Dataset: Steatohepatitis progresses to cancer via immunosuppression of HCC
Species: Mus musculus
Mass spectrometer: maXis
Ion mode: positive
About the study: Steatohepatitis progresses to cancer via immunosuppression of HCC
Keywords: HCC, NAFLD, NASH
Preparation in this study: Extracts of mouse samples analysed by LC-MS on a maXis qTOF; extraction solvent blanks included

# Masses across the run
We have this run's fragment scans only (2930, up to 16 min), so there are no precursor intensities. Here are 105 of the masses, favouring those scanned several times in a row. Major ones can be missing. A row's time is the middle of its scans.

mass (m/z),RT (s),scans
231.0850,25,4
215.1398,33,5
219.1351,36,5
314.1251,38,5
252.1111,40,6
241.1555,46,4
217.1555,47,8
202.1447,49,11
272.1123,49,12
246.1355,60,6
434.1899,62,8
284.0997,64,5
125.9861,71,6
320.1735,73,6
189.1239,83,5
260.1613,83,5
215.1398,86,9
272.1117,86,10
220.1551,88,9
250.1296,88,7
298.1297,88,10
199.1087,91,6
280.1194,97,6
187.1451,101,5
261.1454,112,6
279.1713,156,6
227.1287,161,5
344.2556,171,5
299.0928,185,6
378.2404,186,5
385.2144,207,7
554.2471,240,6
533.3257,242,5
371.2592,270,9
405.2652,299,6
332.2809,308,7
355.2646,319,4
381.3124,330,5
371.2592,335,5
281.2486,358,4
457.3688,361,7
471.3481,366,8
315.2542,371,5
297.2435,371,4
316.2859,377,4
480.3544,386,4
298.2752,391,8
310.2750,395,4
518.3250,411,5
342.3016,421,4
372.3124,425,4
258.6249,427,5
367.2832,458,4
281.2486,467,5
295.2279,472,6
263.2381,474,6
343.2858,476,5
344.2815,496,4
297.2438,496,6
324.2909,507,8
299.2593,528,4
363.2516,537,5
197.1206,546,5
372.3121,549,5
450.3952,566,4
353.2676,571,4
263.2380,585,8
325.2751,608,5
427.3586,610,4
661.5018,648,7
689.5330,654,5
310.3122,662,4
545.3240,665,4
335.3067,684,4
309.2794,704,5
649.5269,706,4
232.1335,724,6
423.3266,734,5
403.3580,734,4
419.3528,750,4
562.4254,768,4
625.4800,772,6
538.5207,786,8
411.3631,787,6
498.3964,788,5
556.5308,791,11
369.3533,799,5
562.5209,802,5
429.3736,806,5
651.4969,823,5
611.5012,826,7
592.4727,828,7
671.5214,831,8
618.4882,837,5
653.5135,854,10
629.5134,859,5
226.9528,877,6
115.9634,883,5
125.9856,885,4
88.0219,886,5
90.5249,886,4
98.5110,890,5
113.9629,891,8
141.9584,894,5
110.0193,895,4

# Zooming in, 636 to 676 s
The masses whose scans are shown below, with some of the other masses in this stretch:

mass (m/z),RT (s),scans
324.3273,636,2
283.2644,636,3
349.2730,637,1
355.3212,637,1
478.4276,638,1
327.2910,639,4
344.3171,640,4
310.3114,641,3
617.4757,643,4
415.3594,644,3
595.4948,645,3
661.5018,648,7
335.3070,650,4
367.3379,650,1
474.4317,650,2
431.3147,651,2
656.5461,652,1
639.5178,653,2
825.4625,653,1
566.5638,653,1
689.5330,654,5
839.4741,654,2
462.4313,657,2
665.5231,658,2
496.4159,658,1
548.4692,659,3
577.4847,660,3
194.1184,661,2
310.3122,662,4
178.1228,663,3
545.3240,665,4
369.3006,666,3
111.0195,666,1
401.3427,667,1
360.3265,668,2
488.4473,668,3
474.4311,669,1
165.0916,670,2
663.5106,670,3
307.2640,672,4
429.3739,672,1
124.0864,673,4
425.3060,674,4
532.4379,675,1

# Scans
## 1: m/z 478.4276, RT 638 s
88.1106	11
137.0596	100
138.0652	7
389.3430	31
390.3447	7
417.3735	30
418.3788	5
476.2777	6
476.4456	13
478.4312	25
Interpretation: Tentative composition C30H56NO3+.
Fragment ions: m/z 417.3735 C28H49O2+ loss of C2H7NO; m/z 389.3430 C26H45O2+ loss of C4H11NO; m/z 137.0596 C8H9O2+

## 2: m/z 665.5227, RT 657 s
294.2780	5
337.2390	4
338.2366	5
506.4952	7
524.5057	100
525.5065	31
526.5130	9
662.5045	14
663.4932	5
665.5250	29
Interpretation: C35H74N2O7P+; most likely C35H73N2O7P as [M+H]+. No structure assigned. Class: Organic phosphoric acids and derivatives.
Fragment ions: m/z 665.5250 C35H74N2O7P+ precursor; m/z 524.5057 C33H66NO3+; m/z 506.4952 C33H64NO2+; m/z 294.2780 C19H36NO+

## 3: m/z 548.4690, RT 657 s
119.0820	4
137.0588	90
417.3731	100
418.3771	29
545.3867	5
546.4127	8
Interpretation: Tentative composition C34H62NO4+.
Fragment ions: m/z 417.3731 C28H49O2+; m/z 137.0588 C8H9O2+

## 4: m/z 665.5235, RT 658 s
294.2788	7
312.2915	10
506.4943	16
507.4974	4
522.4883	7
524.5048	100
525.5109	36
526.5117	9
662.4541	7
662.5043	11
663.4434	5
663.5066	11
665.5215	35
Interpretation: C35H74N2O7P+; most likely C35H73N2O7P as [M+H]+. No structure assigned. Class: Organic phosphoric acids and derivatives.
Fragment ions: m/z 665.5215 C35H74N2O7P+ precursor; m/z 524.5048 C33H66NO3+; m/z 522.4883 C33H64NO3+; m/z 506.4943 C33H64NO2+; m/z 294.2788 C19H36NO+

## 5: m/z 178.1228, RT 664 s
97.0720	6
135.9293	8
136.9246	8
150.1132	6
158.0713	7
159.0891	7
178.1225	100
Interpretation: Tentative composition C11H16NO+.

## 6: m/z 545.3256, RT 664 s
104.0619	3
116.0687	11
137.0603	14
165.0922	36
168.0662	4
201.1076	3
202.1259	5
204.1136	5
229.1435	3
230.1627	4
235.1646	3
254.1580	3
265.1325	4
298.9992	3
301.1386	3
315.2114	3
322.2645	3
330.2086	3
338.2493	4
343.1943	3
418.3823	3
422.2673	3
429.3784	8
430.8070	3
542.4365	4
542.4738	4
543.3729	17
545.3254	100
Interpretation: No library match. No formula scored well. Small ions: 168.0662 C8H10NO3+, 137.0603 C8H9O2+.

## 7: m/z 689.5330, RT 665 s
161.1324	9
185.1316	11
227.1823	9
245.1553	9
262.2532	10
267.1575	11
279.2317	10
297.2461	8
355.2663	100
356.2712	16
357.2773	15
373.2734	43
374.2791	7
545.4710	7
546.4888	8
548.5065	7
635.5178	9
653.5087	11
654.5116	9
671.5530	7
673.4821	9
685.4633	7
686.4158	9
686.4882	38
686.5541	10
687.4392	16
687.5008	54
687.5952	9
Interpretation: Tentative composition C42H73O7+. A better scan would help confirm this.

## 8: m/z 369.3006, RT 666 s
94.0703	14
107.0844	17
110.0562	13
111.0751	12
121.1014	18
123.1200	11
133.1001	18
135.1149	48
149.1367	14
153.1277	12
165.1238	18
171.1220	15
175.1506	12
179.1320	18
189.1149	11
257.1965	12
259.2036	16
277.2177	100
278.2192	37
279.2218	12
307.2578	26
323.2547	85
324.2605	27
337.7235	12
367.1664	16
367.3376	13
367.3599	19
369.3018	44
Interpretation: Tentative composition C22H41O4+. Some main peaks are unassigned, so the spectrum may be mixed.

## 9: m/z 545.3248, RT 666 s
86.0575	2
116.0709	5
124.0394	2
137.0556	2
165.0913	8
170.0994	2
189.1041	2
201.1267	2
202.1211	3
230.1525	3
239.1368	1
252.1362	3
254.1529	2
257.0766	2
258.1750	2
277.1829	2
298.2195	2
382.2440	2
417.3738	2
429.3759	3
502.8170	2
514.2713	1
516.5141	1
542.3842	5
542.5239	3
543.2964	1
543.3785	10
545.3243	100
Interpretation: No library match. No formula scored well. Small ions: 124.0394 C6H6NO2+, 116.0709 C5H10NO2+.

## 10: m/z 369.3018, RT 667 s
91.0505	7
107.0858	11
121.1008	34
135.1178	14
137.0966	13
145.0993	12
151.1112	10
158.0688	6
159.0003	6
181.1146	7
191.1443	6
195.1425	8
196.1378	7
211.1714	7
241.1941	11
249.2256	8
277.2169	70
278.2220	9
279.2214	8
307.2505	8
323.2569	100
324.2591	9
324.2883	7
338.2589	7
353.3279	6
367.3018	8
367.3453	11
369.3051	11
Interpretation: Tentative composition C22H41O4+.
Fragment ions: m/z 323.2569 C20H35O3+ loss of C2H6O; m/z 151.1112 C10H15O+; m/z 137.0966 C9H13O+; m/z 121.1008 C9H13+; m/z 107.0858 C8H11+
Ranked candidates for C22H40O4 [M+H]+: diethyl 2-pentadecylidenepropanedioate, CCCCCCCCCCCCCCC=C(C(=O)OCC)C(=O)OCC, p=0.19; diethyl (Z)-octadec-9-enedioate, CCOC(=O)CCCCCCCC=CCCCCCCCC(=O)OCC, p=0.18; diethyl (Z)-2-butyl-3-decylbut-2-enedioate, CCCCCCCCCCC(C(=O)OCC)=C(CCCC)C(=O)OCC, p=0.05; diethyl (Z)-2-hexyl-3-octylbut-2-enedioate, CCCCCCCCC(C(=O)OCC)=C(CCCCCC)C(=O)OCC, p=0.04; something else, p=0.54

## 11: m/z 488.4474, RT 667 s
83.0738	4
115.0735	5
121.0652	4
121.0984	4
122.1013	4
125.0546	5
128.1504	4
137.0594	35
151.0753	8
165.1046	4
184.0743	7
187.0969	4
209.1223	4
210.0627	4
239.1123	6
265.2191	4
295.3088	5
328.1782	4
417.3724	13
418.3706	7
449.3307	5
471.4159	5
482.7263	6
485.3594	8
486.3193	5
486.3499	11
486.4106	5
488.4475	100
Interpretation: Tentative composition C32H58NO2+.

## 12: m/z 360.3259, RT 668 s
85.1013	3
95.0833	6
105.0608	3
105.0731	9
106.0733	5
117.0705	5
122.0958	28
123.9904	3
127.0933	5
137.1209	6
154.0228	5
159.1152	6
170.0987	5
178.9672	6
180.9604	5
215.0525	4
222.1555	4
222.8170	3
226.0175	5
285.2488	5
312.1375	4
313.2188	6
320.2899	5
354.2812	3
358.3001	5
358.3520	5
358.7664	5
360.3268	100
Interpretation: Composition C24H42NO+; not identified further. A better scan would help confirm this.

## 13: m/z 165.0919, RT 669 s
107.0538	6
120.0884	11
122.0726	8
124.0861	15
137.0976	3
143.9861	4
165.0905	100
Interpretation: Tentative composition C10H13O2+. Possibly formed in the source.

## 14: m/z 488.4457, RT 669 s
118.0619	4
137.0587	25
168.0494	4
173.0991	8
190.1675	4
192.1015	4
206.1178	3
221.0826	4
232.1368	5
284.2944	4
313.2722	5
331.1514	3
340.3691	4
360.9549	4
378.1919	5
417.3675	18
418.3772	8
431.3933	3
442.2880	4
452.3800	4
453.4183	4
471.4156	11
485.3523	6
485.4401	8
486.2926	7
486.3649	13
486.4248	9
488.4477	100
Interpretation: Tentative composition C32H58NO2+. A better scan would help confirm this.

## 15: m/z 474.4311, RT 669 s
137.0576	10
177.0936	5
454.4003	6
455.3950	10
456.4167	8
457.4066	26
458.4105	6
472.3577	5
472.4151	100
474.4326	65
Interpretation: Tentative composition C31H56NO2+. A better scan would help confirm this.

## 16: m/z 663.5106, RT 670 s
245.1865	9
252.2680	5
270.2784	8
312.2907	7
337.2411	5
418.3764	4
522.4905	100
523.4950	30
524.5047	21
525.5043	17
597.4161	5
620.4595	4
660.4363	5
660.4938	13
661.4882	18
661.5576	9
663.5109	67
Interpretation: A weak lead: PE-Cer 33:1;O3, C35H71N2O7P, [M+H]+.
Fragment ions: m/z 663.5109 C35H72N2O7P+ precursor; m/z 524.5047 C33H66NO3+; m/z 522.4905 C33H64NO3+; m/z 312.2907 C19H38NO2+; m/z 270.2784 C17H36NO+; m/z 252.2680 C17H34N+; m/z 245.1865 C12H25N2O3+

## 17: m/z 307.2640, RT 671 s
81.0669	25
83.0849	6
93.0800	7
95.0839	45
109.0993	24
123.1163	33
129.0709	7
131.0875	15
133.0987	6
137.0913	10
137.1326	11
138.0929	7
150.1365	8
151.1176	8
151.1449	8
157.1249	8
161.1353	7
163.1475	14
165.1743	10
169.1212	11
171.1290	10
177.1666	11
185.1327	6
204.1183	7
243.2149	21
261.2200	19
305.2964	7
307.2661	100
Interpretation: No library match. No formula scored well. Neutral losses: C2H6O to 261.2200. Small ions: 163.1475 C12H19+, 137.1326 C10H17+, 123.1163 C9H15+, 83.0849 C6H11+.

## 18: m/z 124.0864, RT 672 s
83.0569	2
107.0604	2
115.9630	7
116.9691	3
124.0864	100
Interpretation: Reads as inorganic or metal-containing ion. A better scan would help confirm this.

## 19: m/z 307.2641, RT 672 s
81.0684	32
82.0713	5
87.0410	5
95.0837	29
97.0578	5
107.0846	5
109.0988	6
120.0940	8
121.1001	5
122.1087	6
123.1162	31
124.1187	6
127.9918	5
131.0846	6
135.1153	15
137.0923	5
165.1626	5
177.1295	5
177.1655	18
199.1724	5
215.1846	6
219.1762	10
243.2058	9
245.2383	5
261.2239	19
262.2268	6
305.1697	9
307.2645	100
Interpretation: Composition C20H35O2+; not identified further.

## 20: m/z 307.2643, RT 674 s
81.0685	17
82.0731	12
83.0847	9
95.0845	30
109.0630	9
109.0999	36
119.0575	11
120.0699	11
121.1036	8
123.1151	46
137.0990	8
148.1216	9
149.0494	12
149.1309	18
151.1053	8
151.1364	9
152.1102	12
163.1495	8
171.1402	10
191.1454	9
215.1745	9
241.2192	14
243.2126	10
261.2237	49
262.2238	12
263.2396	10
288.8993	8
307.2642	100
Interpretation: Composition C20H35O2+; not identified further.

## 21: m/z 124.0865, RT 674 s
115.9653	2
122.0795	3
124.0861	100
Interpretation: Tentative composition C6H10N3+. A better scan would help confirm this.

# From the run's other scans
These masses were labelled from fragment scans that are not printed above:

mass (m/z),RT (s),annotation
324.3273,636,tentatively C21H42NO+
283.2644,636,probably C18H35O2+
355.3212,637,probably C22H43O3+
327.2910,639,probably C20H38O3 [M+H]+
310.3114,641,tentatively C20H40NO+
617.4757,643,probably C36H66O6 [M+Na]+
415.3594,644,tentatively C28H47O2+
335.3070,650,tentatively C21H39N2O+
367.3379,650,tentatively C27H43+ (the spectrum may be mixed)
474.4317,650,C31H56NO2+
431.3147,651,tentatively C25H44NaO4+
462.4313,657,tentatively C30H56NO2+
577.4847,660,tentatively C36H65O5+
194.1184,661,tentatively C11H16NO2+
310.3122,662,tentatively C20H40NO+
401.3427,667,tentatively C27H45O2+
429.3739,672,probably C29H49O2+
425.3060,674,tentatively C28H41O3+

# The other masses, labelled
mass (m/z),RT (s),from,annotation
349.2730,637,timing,probably [M+Na]+ of the molecule that gives 327.2910 (C20H38O3)
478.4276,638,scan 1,tentatively C30H56NO3+
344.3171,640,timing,probably [M+NH4]+ of the molecule that gives 327.2910 (C20H38O3)
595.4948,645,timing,probably [M+H]+ of the molecule that gives 617.4757 (C36H66O6)
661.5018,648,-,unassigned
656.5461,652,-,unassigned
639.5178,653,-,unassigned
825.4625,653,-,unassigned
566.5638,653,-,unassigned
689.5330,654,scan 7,tentatively C42H73O7+
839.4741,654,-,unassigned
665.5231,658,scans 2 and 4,probably C35H73N2O7P [M+H]+
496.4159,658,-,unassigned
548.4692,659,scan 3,tentatively C34H62NO4+
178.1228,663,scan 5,tentatively C11H16NO+
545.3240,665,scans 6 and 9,unassigned
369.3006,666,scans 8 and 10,tentatively C22H41O4+ (the spectrum may be mixed)
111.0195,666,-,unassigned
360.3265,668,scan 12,probably C24H42NO+
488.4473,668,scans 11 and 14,tentatively C32H58NO2+
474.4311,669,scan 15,tentatively C31H56NO2+
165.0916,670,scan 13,tentatively C10H13O2+
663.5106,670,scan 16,"tentatively PE-Cer 33:1;O3, C35H71N2O7P [M+H]+"
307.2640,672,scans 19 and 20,probably C20H35O2+
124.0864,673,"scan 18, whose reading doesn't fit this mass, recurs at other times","unassigned (perhaps background, or a peak's tail)"
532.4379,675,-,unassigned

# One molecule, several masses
- At 639 s, 3 masses probably come from one molecule, C20H38O3: 327.2910 [M+H]+, 349.2730 [M+Na]+ and 344.3171 [M+NH4]+.
- At 643 s, 2 masses probably come from one molecule, C36H66O6: 617.4757 [M+Na]+ and 595.4948 [M+H]+.